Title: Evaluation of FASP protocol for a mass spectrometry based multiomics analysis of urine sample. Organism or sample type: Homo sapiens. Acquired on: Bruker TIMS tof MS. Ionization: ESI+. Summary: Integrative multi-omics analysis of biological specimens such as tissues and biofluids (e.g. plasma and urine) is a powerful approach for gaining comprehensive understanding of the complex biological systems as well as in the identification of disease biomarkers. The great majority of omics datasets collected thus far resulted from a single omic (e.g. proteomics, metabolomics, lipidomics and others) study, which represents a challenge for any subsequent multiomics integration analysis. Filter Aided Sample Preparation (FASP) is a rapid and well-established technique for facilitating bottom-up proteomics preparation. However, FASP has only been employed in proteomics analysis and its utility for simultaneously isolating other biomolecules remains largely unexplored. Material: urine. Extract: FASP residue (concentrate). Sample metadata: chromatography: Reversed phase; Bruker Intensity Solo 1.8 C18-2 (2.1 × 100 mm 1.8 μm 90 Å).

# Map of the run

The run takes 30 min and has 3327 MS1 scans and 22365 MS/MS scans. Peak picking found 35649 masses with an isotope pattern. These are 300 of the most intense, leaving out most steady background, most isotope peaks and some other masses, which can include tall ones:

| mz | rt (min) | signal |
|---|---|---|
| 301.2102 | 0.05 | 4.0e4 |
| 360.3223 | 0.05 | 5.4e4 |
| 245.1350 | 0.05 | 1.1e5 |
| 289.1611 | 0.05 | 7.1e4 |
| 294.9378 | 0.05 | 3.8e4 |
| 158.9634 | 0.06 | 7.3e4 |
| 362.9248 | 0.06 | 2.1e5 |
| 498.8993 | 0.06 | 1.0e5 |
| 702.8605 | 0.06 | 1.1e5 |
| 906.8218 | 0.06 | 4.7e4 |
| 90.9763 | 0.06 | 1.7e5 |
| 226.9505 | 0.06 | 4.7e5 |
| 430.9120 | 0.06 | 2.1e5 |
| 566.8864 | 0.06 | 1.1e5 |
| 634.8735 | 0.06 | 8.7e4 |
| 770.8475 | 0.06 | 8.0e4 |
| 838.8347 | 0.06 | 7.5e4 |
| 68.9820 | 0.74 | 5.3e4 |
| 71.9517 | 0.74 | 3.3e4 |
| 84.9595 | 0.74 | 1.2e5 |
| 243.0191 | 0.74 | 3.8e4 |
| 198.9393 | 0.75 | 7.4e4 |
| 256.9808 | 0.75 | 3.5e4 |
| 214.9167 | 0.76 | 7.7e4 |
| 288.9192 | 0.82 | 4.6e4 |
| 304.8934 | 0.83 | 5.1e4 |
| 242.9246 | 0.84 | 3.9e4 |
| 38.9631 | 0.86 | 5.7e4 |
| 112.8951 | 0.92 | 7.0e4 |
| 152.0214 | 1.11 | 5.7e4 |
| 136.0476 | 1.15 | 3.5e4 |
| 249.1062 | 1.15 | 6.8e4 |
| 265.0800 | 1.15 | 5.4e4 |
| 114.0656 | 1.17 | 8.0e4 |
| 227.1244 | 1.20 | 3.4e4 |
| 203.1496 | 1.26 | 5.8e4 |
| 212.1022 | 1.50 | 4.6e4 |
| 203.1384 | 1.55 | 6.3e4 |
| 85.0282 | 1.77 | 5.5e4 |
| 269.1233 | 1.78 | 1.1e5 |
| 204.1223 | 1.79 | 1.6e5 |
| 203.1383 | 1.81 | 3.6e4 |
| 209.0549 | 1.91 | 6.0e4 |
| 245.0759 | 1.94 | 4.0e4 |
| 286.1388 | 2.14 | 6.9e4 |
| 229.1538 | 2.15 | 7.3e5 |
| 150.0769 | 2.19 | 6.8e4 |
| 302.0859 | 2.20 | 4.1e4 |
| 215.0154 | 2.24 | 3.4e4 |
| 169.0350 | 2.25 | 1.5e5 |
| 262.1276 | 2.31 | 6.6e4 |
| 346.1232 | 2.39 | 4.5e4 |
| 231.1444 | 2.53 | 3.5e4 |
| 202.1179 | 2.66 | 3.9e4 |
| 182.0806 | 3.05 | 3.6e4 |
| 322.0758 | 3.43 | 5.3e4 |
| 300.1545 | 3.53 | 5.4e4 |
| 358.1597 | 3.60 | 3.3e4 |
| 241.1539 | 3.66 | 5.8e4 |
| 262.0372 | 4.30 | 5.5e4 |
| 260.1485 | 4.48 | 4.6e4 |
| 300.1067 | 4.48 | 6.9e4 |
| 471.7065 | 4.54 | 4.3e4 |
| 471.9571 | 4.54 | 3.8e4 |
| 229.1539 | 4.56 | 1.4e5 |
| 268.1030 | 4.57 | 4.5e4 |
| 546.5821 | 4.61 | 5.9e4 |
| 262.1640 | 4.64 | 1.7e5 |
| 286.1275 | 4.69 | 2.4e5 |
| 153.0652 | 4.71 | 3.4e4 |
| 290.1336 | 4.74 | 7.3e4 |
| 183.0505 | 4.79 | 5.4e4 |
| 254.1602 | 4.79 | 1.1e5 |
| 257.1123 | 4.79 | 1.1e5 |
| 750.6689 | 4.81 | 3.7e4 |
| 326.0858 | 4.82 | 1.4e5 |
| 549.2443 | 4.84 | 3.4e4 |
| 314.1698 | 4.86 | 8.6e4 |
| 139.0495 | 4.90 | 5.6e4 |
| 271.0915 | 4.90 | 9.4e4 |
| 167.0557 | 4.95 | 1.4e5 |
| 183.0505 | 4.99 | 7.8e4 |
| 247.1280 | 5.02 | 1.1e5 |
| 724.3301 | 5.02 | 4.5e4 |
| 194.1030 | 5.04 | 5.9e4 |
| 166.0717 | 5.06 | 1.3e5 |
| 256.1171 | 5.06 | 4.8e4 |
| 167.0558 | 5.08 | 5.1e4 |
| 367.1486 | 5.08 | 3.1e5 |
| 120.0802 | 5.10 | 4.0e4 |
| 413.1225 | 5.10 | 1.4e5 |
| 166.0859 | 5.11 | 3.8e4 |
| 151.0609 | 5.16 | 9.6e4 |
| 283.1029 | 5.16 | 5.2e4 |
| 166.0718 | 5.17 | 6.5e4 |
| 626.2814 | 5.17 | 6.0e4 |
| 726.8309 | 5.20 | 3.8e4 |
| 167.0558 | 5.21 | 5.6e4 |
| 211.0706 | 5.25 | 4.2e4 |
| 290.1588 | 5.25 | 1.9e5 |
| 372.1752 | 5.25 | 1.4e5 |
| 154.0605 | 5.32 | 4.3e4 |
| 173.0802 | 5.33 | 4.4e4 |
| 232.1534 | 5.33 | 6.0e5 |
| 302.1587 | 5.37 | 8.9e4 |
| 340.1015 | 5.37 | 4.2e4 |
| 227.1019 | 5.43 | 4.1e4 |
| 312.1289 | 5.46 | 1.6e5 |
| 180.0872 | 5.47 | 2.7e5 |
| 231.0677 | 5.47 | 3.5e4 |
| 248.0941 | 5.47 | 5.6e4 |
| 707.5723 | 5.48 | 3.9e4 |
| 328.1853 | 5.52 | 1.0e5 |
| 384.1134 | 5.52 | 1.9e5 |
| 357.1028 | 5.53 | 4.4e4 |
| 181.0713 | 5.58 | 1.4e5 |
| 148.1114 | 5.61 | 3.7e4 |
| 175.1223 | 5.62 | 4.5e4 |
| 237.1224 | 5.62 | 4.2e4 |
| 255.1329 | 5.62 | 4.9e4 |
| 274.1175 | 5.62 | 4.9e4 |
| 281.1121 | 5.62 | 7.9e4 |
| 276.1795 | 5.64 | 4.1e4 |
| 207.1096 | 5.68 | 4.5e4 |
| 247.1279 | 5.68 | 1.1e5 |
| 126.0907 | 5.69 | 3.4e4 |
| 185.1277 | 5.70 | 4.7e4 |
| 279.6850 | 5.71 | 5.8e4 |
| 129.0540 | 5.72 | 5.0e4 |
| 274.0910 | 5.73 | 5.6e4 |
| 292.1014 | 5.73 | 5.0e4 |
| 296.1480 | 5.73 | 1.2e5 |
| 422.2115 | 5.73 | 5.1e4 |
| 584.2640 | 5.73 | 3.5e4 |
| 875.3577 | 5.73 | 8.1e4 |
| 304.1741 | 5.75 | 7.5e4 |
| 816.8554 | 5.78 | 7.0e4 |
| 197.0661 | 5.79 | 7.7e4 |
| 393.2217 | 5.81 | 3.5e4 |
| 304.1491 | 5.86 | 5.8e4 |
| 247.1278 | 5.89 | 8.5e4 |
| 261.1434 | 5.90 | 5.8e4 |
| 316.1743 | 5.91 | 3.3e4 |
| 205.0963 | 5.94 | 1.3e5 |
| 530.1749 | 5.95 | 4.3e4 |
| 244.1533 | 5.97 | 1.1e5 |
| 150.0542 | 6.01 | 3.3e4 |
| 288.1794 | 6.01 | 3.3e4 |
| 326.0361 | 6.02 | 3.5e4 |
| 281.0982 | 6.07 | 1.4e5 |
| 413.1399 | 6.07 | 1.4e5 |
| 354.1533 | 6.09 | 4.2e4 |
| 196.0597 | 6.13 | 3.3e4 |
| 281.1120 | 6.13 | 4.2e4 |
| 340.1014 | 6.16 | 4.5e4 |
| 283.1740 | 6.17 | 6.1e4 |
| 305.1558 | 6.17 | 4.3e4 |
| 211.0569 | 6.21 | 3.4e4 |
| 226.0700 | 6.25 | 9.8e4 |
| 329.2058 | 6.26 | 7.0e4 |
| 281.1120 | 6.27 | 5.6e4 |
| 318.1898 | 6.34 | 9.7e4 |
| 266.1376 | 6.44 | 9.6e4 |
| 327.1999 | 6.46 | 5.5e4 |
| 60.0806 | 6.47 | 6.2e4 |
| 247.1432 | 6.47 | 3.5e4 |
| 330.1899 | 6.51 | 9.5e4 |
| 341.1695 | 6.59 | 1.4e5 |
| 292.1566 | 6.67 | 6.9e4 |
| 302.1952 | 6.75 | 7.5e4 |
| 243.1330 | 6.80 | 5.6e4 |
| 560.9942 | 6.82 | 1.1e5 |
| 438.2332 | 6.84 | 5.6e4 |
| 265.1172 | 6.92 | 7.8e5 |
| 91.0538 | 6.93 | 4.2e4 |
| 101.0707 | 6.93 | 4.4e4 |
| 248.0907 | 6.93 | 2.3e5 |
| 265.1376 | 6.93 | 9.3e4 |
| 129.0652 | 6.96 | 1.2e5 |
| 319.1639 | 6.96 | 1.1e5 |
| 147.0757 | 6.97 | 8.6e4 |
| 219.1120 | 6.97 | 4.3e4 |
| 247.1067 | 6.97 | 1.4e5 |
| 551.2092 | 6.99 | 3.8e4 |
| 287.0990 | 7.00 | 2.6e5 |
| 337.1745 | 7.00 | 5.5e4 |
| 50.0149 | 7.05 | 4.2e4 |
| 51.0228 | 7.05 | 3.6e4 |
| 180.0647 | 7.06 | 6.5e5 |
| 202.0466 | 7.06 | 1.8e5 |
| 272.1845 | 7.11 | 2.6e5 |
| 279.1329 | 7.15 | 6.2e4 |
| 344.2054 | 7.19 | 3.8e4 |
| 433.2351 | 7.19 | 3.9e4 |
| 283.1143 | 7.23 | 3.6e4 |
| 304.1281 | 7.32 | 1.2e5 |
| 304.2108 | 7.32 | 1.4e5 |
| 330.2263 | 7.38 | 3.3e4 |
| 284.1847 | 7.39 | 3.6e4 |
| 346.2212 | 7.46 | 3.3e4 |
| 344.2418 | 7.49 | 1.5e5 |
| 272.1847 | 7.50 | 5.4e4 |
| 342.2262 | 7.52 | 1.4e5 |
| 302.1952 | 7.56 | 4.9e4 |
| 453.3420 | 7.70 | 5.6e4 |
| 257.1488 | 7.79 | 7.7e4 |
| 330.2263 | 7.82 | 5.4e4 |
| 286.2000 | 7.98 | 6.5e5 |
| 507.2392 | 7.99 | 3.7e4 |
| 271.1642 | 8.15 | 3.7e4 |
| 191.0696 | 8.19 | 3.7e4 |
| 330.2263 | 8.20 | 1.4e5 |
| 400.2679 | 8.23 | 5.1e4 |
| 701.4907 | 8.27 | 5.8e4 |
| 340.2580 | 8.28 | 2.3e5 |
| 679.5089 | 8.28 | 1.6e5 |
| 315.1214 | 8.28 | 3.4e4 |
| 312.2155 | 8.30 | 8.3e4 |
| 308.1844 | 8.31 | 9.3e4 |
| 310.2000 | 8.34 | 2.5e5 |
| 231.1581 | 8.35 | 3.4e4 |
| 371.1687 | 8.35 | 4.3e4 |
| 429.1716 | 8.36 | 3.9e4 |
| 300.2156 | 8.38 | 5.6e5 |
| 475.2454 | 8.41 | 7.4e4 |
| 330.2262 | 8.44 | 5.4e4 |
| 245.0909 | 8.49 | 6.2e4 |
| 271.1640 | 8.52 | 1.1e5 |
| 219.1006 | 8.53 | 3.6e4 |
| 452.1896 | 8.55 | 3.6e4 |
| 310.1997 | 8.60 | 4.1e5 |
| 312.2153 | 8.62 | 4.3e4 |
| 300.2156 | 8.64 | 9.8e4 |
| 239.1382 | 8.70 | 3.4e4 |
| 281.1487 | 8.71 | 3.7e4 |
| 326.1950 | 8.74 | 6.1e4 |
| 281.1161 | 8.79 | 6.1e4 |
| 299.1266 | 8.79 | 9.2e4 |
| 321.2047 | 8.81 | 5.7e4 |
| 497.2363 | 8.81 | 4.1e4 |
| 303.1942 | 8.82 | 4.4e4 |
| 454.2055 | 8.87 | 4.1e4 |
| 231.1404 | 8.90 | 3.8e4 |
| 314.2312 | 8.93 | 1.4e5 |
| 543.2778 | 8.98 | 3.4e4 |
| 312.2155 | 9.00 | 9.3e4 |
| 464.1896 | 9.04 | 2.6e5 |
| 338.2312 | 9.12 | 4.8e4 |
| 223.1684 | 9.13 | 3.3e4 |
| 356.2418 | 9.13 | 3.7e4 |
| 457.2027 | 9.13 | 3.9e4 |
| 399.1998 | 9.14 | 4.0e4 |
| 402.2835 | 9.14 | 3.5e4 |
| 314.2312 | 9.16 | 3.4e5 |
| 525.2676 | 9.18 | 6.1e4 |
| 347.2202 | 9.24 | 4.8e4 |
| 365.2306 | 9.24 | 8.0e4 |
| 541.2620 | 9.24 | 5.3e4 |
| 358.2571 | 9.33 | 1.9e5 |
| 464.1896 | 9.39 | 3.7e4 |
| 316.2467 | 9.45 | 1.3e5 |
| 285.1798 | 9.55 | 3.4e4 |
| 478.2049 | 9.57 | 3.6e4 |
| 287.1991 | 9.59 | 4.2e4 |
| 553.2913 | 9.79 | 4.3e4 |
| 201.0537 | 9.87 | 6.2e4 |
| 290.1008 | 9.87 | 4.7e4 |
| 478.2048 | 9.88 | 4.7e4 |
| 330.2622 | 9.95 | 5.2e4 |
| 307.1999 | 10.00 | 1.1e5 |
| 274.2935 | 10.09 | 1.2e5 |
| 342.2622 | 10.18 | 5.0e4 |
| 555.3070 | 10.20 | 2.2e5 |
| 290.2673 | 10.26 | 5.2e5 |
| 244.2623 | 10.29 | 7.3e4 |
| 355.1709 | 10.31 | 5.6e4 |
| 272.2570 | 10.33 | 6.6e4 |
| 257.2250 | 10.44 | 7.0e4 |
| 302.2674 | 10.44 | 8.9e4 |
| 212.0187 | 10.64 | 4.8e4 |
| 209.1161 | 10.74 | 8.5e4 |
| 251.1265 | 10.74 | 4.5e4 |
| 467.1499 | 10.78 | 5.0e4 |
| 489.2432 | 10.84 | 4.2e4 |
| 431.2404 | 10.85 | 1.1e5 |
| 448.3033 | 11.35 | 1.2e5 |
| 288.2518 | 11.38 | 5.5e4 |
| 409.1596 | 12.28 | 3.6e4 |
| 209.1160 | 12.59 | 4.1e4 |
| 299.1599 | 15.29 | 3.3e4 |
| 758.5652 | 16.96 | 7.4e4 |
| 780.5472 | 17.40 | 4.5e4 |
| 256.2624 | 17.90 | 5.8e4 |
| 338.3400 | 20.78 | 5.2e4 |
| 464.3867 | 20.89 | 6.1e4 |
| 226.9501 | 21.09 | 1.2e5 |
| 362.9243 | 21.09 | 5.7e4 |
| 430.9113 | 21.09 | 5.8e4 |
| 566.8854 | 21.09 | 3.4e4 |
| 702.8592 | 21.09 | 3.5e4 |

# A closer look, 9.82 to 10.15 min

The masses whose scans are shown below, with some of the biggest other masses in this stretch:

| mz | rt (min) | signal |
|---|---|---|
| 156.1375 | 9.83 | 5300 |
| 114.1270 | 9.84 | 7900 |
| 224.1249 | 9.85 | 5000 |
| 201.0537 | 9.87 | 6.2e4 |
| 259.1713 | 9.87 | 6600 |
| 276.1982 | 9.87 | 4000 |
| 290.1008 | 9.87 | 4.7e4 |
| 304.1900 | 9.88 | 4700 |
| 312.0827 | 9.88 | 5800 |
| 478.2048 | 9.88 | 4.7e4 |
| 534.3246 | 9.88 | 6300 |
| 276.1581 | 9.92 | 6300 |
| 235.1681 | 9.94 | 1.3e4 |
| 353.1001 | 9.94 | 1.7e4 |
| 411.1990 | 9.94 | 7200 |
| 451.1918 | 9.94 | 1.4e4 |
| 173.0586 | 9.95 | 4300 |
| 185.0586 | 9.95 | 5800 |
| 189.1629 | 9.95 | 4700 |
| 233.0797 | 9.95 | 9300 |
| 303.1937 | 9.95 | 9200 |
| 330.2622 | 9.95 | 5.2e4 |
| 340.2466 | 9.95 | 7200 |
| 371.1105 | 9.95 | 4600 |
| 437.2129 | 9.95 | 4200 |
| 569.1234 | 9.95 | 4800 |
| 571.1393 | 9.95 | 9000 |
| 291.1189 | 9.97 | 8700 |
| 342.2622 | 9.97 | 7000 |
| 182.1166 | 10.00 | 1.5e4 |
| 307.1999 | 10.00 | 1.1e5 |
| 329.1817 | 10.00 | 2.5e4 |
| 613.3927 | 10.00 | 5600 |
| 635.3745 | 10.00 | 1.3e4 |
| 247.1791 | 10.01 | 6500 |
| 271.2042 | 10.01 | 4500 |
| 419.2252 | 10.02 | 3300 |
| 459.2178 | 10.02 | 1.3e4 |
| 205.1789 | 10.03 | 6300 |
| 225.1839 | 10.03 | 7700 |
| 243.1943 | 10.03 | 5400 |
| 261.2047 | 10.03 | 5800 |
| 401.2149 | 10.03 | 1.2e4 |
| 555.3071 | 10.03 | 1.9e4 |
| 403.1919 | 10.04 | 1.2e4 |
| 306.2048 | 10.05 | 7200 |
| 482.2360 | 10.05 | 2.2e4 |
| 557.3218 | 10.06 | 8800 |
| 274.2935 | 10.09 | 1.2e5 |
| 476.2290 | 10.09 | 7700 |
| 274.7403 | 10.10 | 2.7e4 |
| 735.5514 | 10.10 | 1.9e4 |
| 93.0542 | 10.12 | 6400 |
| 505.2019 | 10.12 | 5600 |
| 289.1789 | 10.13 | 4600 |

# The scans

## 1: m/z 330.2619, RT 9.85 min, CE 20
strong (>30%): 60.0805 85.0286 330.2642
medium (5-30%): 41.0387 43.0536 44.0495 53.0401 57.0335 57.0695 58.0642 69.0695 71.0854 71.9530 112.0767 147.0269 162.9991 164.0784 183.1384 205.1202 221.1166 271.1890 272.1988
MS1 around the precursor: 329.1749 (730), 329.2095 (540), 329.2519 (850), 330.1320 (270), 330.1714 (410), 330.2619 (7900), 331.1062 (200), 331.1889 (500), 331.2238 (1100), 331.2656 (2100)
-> acylcarnitine; CAR 11:0; C18H35NO4; [M+H]+.
Annotated peaks:
330.2642: C18H36NO4+ precursor
271.1890: C15H27O4+ loss of C3H9N
85.0286: C4H5O2+
71.0854: C5H11+
69.0695: C5H9+
60.0805: C3H10N+
58.0642: C3H8N+
57.0695: C4H9+
57.0335: C3H5O+
44.0495: C2H6N+
43.0536: C3H7+
41.0387: C3H5+

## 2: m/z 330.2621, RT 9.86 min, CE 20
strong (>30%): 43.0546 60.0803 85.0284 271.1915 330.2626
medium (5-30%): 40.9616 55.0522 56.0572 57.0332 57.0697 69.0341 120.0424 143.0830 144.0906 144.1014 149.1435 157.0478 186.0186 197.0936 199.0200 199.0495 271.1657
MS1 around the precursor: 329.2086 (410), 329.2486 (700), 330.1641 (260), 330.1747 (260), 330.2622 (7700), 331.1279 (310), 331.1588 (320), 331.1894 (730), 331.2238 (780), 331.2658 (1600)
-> Probably CAR 11:0, C18H35NO4, as [M+H]+.
Annotated peaks:
330.2626: C18H36NO4+ precursor
144.1014: C7H14NO2+
85.0284: C4H5O2+
69.0341: C4H5O+
60.0803: C3H10N+
57.0697: C4H9+
57.0332: C3H5O+
43.0546: C3H7+

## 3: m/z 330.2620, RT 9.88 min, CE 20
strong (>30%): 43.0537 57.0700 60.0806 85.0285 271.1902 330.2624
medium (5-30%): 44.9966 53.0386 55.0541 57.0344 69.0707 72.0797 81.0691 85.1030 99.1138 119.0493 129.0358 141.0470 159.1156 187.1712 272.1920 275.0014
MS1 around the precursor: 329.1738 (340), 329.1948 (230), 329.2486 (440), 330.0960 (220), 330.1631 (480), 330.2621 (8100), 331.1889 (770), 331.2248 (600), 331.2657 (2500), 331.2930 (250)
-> Level 3: CAR 11:0 | C18H35NO4 | [M+H]+. The spectrum gives chain length, not branching or attachment site.
Annotated peaks:
330.2624: C18H36NO4+ precursor
271.1902: C15H27O4+ loss of C3H9N
159.1156: C12H15+
119.0493: C8H7O+
85.0285: C4H5O2+
81.0691: C6H9+
72.0797: C4H10N+
60.0806: C3H10N+
57.0700: C4H9+
55.0541: C4H7+
53.0386: C4H5+
44.9966: CHO2+
43.0537: C3H7+

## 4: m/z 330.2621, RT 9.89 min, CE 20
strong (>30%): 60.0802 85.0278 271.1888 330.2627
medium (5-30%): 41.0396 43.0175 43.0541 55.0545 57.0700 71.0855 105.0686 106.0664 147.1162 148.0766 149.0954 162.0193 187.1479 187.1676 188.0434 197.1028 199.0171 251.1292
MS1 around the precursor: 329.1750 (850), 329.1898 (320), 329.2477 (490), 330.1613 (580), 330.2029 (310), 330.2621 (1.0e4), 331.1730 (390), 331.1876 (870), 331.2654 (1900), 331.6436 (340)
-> Level 3: CAR 11:0 | C18H35NO4 | [M+H]+.
Annotated peaks:
330.2627: C18H36NO4+ precursor
271.1888: C15H27O4+ loss of C3H9N
187.1676: C11H23O2+
149.0954: C10H13O+
147.1162: C11H15+
105.0686: C8H9+
85.0278: C4H5O2+
71.0855: C5H11+
60.0802: C3H10N+
57.0700: C4H9+
55.0545: C4H7+
43.0541: C3H7+
43.0175: C2H3O+

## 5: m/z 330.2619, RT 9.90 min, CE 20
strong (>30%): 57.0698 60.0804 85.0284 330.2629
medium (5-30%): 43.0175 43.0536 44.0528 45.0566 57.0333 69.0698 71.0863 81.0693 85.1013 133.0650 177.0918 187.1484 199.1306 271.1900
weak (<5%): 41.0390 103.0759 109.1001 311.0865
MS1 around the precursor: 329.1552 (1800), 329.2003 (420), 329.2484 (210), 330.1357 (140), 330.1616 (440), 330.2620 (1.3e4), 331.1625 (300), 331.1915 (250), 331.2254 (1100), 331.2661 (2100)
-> Fragments are those of a acylcarnitine. Mass fits CAR 11:0, C18H35NO4, as [M+H]+.
Annotated peaks:
330.2629: C18H36NO4+ precursor
271.1900: C15H27O4+ loss of C3H9N
133.0650: C9H9O+
109.1001: C8H13+
103.0759: C5H11O2+
85.1013: C6H13+
85.0284: C4H5O2+
81.0693: C6H9+
69.0698: C5H9+
60.0804: C3H10N+
57.0698: C4H9+
57.0333: C3H5O+
43.0536: C3H7+
43.0175: C2H3O+
41.0390: C3H5+

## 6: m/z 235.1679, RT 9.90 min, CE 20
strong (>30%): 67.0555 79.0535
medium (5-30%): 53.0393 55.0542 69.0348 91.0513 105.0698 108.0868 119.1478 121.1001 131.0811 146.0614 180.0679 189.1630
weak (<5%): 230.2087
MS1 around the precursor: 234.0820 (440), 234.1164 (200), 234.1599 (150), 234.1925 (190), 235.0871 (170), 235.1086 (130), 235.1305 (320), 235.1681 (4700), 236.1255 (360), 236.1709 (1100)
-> Ion formula C15H23O2+; adduct and structure open.
Annotated peaks:
189.1630: C14H21+ loss of CH2O2
121.1001: C9H13+
105.0698: C8H9+
79.0535: C6H7+
55.0542: C4H7+
53.0393: C4H5+

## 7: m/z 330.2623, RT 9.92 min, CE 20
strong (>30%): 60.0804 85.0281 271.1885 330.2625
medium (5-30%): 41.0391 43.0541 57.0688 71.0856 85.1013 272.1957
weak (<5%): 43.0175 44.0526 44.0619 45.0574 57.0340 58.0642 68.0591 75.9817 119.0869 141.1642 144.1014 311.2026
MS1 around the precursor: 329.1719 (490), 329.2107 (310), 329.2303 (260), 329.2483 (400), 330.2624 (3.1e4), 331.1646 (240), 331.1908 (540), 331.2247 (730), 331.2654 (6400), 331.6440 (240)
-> [M+H]+ of CAR 11:0, C18H35NO4 (rule-based lipid annotation).
Annotated peaks:
330.2625: C18H36NO4+ precursor
271.1885: C15H27O4+ loss of C3H9N
144.1014: C7H14NO2+
85.1013: C6H13+
85.0281: C4H5O2+
71.0856: C5H11+
60.0804: C3H10N+
58.0642: C3H8N+
57.0688: C4H9+
57.0340: C3H5O+
43.0541: C3H7+
41.0391: C3H5+

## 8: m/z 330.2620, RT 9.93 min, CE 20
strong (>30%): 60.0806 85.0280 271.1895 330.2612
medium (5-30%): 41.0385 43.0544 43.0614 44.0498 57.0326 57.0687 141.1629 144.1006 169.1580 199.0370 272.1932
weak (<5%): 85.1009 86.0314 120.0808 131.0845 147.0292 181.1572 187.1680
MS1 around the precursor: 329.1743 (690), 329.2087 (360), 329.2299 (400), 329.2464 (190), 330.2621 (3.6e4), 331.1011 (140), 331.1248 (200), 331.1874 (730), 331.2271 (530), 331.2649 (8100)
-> Lipid: CAR 11:0 (C18H35NO4, [M+H]+).
Annotated peaks:
330.2612: C18H36NO4+ precursor
271.1895: C15H27O4+ loss of C3H9N
187.1680: C11H23O2+
181.1572: C12H21O+
169.1580: C11H21O+
144.1006: C7H14NO2+
141.1629: C10H21+
131.0845: C10H11+
120.0808: C8H10N+
85.1009: C6H13+
85.0280: C4H5O2+
60.0806: C3H10N+
57.0687: C4H9+
57.0326: C3H5O+
44.0498: C2H6N+
43.0544: C3H7+
41.0385: C3H5+

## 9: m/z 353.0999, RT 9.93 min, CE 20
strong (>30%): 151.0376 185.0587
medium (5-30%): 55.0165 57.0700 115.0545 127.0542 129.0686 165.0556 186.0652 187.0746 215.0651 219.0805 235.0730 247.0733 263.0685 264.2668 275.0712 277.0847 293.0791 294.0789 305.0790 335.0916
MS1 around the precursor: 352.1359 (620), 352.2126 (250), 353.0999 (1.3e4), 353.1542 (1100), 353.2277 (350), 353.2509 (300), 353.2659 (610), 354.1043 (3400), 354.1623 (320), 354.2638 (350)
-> Best ion formula, uncertain: C20H17O6+.
Annotated peaks:
305.0790: C19H13O4+ loss of CH4O2
293.0791: C18H13O4+ loss of C2H4O2
277.0847: C18H13O3+ loss of C2H4O3
263.0685: C17H11O3+ loss of C3H6O3
219.0805: C16H11O+
187.0746: C12H11O2+
185.0587: C12H9O2+
151.0376: C8H7O3+
129.0686: C10H9+
127.0542: C10H7+
115.0545: C9H7+
57.0700: C4H9+

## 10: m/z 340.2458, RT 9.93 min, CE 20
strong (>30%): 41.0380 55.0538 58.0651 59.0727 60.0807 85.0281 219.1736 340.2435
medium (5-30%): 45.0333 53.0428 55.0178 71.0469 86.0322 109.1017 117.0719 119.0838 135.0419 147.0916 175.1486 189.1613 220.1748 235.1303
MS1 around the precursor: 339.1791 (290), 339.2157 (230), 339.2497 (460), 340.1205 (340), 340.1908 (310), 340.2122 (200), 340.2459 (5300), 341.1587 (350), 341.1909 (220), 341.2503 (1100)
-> Fragments are those of a acylcarnitine. Mass fits CAR 12:2, C19H33NO4, as [M+H]+.
Annotated peaks:
340.2435: C19H34NO4+ precursor
219.1736: C15H23O+
109.1017: C8H13+
85.0281: C4H5O2+
60.0807: C3H10N+
58.0651: C3H8N+
55.0538: C4H7+
55.0178: C3H3O+
45.0333: C2H5O+
41.0380: C3H5+

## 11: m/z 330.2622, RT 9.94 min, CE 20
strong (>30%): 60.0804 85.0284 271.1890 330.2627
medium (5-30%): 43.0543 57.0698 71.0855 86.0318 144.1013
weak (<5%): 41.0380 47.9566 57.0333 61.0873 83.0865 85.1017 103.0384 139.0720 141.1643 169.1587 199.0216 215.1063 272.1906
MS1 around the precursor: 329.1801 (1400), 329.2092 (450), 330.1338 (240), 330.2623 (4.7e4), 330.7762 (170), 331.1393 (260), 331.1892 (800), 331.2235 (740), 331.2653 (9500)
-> acylcarnitine; CAR 11:0; C18H35NO4; [M+H]+.
Annotated peaks:
330.2627: C18H36NO4+ precursor
271.1890: C15H27O4+ loss of C3H9N
169.1587: C11H21O+
144.1013: C7H14NO2+
85.1017: C6H13+
85.0284: C4H5O2+
71.0855: C5H11+
60.0804: C3H10N+
57.0698: C4H9+
57.0333: C3H5O+
43.0543: C3H7+

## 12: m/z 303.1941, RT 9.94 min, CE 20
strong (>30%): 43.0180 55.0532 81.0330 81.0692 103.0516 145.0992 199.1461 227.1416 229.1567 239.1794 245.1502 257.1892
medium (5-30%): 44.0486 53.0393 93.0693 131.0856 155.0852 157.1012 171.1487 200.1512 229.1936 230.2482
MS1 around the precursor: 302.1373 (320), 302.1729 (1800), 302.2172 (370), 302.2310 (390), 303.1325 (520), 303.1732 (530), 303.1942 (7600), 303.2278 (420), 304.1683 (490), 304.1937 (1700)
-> Ion formula C19H27O3+; adduct and structure open.
Annotated peaks:
257.1892: C18H25O+ loss of CH2O2
239.1794: C18H23+ loss of CH2O2 + H2O
229.1936: C17H25+ loss of C2H2O3
227.1416: C16H19O+ loss of C3H8O2
157.1012: C12H13+
155.0852: C12H11+
131.0856: C10H11+
93.0693: C7H9+
81.0692: C6H9+
81.0330: C5H5O+
55.0532: C4H7+
53.0393: C4H5+
43.0180: C2H3O+

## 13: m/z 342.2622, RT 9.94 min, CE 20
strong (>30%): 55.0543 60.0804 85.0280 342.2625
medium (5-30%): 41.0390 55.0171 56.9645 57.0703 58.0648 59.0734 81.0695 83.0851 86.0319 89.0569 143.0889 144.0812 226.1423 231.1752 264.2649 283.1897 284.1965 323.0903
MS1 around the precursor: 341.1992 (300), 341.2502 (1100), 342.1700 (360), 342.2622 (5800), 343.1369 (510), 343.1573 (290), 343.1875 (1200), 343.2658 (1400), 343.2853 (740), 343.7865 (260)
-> [M+H]+ of CAR 12:1, C19H35NO4 (rule-based lipid annotation).
Annotated peaks:
342.2625: C19H36NO4+ precursor
283.1897: C16H27O4+ loss of C3H9N
226.1423: C12H20NO3+
144.0812: C10H10N+
85.0280: C4H5O2+
83.0851: C6H11+
81.0695: C6H9+
60.0804: C3H10N+
58.0648: C3H8N+
57.0703: C4H9+
55.0543: C4H7+
55.0171: C3H3O+
41.0390: C3H5+

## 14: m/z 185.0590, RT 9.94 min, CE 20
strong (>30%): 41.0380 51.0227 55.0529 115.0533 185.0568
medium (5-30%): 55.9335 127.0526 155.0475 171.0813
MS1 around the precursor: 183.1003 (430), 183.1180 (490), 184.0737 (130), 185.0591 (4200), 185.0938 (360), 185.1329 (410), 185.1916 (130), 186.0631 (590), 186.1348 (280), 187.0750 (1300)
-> Appears at about the same time as scan 9, whose fragments include this mass, so it may be a piece formed before the scan. From this scan alone: Best ion formula, uncertain: C12H9O2+.

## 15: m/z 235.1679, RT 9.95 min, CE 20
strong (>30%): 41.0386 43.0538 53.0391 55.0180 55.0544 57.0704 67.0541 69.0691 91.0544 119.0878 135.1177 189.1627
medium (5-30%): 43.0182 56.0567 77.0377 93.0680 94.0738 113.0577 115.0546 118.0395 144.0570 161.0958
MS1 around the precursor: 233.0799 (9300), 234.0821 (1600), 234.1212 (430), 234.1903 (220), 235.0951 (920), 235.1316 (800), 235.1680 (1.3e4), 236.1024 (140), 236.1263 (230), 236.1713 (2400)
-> Ion C15H23O2+, likely [M+H]+ of C15H22O2; structure open.
Annotated peaks:
189.1627: C14H21+ loss of CH2O2
161.0958: C11H13O+ loss of C4H10O
115.0546: C9H7+
91.0544: C7H7+
77.0377: C6H5+
69.0691: C5H9+
67.0541: C5H7+
57.0704: C4H9+
55.0544: C4H7+
55.0180: C3H3O+
53.0391: C4H5+
43.0538: C3H7+
43.0182: C2H3O+
41.0386: C3H5+

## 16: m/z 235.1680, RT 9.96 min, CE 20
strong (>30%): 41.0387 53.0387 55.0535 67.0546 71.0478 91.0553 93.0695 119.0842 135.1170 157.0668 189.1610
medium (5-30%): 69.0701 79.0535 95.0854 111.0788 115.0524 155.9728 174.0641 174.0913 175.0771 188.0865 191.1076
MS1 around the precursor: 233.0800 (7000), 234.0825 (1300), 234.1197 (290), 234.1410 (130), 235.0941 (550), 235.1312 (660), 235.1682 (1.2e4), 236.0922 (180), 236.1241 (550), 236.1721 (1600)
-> Ion formula C15H23O2+; adduct and structure open.
Annotated peaks:
135.1170: C10H15+
119.0842: C9H11+
95.0854: C7H11+
93.0695: C7H9+
79.0535: C6H7+
69.0701: C5H9+
67.0546: C5H7+
55.0535: C4H7+
53.0387: C4H5+
41.0387: C3H5+

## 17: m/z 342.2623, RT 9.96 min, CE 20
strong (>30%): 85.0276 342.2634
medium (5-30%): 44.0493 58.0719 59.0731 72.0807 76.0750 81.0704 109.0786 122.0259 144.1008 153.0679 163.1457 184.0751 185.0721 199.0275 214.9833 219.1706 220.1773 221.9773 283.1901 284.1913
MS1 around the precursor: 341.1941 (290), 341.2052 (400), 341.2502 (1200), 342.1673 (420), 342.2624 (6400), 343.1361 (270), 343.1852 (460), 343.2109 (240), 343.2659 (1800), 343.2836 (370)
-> CAR 12:1, C19H35NO4, [M+H]+; acylcarnitine by its class-specific fragments.
Annotated peaks:
342.2634: C19H36NO4+ precursor
283.1901: C16H27O4+ loss of C3H9N
144.1008: C7H14NO2+
85.0276: C4H5O2+
81.0704: C6H9+
76.0750: C3H10NO+
72.0807: C4H10N+
44.0493: C2H6N+

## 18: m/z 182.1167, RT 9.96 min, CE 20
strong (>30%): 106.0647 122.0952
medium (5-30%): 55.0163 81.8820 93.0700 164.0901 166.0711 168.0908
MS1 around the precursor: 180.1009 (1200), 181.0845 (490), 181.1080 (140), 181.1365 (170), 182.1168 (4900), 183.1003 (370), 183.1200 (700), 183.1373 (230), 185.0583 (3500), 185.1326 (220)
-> Ion formula C10H16NO2+; adduct and structure open.
Annotated peaks:
122.0952: C8H12N+ loss of C2H4O2
106.0647: C7H8N+ loss of C3H8O2
93.0700: C7H9+ loss of C3H7NO2

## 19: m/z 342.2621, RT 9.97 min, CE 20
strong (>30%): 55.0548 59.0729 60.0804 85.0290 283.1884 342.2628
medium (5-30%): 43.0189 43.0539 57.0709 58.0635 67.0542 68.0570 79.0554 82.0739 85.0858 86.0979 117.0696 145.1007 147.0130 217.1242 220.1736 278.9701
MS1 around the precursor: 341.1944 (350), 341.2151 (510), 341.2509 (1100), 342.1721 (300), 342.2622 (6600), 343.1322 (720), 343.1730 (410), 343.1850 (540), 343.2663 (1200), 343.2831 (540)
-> acylcarnitine; CAR 12:1; C19H35NO4; [M+H]+.
Annotated peaks:
342.2628: C19H36NO4+ precursor
283.1884: C16H27O4+ loss of C3H9N
145.1007: C11H13+
117.0696: C9H9+
85.0290: C4H5O2+
67.0542: C5H7+
60.0804: C3H10N+
55.0548: C4H7+
43.0539: C3H7+

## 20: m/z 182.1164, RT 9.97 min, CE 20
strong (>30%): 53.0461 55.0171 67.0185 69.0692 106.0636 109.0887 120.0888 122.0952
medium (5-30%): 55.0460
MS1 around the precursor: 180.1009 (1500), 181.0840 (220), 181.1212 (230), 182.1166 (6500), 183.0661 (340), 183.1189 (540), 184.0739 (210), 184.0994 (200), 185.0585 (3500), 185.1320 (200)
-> Best ion formula, uncertain: C10H16NO2+.
Annotated peaks:
122.0952: C8H12N+ loss of C2H4O2
69.0692: C5H9+
67.0185: C4H3O+
55.0171: C3H3O+

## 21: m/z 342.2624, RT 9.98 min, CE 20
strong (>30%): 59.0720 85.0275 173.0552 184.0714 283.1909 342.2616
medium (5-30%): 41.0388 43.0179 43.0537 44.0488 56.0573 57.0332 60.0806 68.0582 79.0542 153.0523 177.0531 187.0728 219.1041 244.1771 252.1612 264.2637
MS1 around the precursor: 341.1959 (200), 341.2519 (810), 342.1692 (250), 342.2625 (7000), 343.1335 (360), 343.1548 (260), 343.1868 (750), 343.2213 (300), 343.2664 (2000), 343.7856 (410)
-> CAR 12:1, C19H35NO4, [M+H]+; acylcarnitine by its class-specific fragments.
Annotated peaks:
342.2616: C19H36NO4+ precursor
85.0275: C4H5O2+
79.0542: C6H7+
60.0806: C3H10N+
57.0332: C3H5O+
44.0488: C2H6N+
43.0537: C3H7+
43.0179: C2H3O+
41.0388: C3H5+

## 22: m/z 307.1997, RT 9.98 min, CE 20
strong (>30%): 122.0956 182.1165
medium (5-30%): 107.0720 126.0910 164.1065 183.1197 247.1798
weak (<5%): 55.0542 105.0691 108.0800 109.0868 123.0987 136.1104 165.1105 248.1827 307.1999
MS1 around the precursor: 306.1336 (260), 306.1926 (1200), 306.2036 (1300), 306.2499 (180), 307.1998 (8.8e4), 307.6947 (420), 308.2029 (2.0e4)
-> Best ion formula, uncertain: C17H27N2O3+.
Annotated peaks:
307.1999: C17H27N2O3+ precursor
247.1798: C15H23N2O+ loss of C2H4O2
182.1165: C10H16NO2+
164.1065: C10H14NO+
126.0910: C7H12NO+
122.0956: C8H12N+
108.0800: C7H10N+
55.0542: C4H7+

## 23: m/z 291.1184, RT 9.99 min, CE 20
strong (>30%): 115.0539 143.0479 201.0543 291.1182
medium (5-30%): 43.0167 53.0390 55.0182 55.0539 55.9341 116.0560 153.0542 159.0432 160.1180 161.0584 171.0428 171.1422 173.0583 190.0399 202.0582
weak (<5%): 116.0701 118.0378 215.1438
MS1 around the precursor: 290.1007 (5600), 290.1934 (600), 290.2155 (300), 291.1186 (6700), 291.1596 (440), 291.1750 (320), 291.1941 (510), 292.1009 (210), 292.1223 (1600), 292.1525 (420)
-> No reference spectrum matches. No formula scored well. Low-mass fragments fit 153.0542 C8H9O3+, 115.0539 C9H7+, 55.0539 C4H7+, 55.0182 C3H3O+.

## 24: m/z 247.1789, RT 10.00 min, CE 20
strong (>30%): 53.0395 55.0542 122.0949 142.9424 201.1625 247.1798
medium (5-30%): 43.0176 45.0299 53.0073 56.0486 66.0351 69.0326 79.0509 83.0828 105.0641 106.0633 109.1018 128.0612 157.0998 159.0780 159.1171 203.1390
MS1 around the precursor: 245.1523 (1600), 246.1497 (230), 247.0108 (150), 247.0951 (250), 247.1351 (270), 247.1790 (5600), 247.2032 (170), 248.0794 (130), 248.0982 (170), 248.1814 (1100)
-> Comes out with scan 22, whose fragments include this mass, so it may be a piece broken off in the ion source. From this scan alone: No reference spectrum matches. No formula scored well. Low-mass fragments fit 55.0542 C4H7+, 43.0176 C2H3O+.

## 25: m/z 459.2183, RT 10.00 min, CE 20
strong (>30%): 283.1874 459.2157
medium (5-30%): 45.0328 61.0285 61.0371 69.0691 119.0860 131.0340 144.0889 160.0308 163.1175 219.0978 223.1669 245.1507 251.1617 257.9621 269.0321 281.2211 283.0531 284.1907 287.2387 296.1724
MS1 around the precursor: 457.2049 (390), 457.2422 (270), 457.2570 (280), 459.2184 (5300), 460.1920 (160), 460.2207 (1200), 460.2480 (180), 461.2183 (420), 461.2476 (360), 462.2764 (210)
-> Best ion formula, uncertain: C20H36NaO10+.
Annotated peaks:
459.2157: C20H36NaO10+ precursor
283.1874: C14H28NaO4+
251.1617: C13H24NaO3+
245.1507: C14H22NaO2+
223.1669: C12H24NaO2+
219.0978: C11H16NaO3+
131.0340: C5H7O4+
119.0860: C9H11+
69.0691: C5H9+
61.0285: C2H5O2+
45.0328: C2H5O+

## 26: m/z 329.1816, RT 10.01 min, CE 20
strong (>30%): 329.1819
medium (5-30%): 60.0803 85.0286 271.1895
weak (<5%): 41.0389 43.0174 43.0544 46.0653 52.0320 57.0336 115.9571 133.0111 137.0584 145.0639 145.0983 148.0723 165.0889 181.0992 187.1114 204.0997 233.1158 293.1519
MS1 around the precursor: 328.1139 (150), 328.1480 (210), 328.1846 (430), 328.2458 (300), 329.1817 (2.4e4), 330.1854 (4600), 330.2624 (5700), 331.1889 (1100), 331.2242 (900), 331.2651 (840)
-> Comes out with scan 22, and the two masses fit one molecule, C17H26N2O3, as [M+H]+ there and [M+Na]+ here. Without that clue: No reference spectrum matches. No formula scored well. Low-mass fragments fit 85.0286 C4H5O2+, 60.0803 C3H10N+, 57.0336 C3H5O+, 46.0653 C2H8N+, 43.0544 C3H7+, 43.0174 C2H3O+, 41.0389 C3H5+. Often a marker: 85.0286 (the acylcarnitine marker); isomers are possible.

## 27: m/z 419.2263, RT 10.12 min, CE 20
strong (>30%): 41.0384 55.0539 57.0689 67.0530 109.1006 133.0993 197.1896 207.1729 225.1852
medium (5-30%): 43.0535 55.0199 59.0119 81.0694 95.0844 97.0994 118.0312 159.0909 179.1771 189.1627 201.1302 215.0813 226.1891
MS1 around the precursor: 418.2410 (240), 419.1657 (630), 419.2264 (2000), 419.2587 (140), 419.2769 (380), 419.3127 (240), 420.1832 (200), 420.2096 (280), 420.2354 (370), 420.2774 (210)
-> Best ion formula, uncertain: C20H35O9+. Another ion of the same compound would help confirm this.
Annotated peaks:
207.1729: C14H23O+
197.1896: C13H25O+
189.1627: C14H21+
109.1006: C8H13+
95.0844: C7H11+
81.0694: C6H9+
67.0530: C5H7+
59.0119: C2H3O2+
57.0689: C4H9+
55.0539: C4H7+
43.0535: C3H7+
41.0384: C3H5+

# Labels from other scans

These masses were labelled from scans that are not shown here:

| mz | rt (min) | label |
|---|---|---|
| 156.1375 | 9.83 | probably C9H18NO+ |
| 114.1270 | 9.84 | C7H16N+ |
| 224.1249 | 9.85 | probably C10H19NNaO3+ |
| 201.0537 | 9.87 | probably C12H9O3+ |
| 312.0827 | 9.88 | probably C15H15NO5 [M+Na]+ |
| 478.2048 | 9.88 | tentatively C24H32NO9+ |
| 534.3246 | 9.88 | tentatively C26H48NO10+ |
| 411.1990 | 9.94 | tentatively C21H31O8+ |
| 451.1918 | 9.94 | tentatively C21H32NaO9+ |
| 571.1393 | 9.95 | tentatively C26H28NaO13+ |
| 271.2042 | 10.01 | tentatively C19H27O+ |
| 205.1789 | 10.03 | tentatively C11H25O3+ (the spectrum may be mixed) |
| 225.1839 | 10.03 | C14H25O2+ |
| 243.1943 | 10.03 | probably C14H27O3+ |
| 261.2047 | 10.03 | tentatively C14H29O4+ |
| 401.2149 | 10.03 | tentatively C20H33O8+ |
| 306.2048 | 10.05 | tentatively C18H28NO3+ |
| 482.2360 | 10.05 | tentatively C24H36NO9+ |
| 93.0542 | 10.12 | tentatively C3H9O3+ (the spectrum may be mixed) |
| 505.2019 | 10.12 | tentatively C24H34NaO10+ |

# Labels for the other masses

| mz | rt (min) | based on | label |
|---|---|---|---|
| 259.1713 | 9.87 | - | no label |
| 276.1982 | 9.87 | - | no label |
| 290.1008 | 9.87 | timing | probably [M+H]+ of the molecule that gives 312.0827 (C15H15NO5) |
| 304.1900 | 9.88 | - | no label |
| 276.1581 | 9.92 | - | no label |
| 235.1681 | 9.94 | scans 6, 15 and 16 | probably C15H22O2 [M+H]+ |
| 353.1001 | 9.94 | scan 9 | tentatively C20H17O6+ |
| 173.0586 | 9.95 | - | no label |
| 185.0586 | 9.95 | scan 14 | tentatively C12H9O2+ |
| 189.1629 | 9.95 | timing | probably an in-source fragment of the molecule that gives 235.1681 (C15H22O2) |
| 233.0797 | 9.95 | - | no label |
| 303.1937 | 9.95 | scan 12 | C19H27O3+ |
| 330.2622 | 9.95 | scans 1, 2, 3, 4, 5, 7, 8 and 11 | CAR 11:0, C18H35NO4 [M+H]+ |
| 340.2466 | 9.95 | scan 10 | CAR 12:2, C19H33NO4 [M+H]+ |
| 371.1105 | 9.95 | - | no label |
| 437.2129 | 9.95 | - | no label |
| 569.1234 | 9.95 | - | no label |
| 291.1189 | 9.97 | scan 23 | no label |
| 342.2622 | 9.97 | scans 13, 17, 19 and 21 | CAR 12:1, C19H35NO4 [M+H]+ |
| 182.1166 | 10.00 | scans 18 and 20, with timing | C10H16NO2+, probably an in-source fragment of the molecule that gives 307.1999 (tentatively C17H26N2O3) |
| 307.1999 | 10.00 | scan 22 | tentatively C17H27N2O3+, which with 329.1817, 613.3927, 635.3745, 182.1166 and 247.1791 fits [M+H]+ of C17H26N2O3 |
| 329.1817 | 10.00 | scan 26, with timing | probably [M+Na]+ of the molecule that gives 307.1999 (tentatively C17H26N2O3) |
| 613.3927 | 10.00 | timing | probably [2M+H]+ of the molecule that gives 307.1999 (tentatively C17H26N2O3) |
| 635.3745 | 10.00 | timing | probably [2M+Na]+ of the molecule that gives 307.1999 (tentatively C17H26N2O3) |
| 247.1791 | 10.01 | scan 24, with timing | probably an in-source fragment of the molecule that gives 307.1999 (tentatively C17H26N2O3) |
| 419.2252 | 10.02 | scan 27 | tentatively C20H35O9+ |
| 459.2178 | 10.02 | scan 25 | tentatively C20H36NaO10+ |
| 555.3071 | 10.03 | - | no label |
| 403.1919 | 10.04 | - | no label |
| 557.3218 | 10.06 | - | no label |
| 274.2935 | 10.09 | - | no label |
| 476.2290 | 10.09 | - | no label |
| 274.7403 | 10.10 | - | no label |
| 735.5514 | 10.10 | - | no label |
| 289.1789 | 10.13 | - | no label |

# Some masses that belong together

- At 9.88 min, 2 masses probably come from one molecule, C15H15NO5: 312.0827 [M+Na]+ and 290.1008 [M+H]+.
- At 9.94 min, 2 masses probably come from one molecule, C15H22O2: 235.1681 [M+H]+ and 189.1629 fragment.
- At 10.00 min, 6 masses probably come from one molecule, C17H26N2O3: 307.1999 [M+H]+, 329.1817 [M+Na]+, 613.3927 [2M+H]+, 635.3745 [2M+Na]+, 182.1166 fragment and 247.1791 fragment.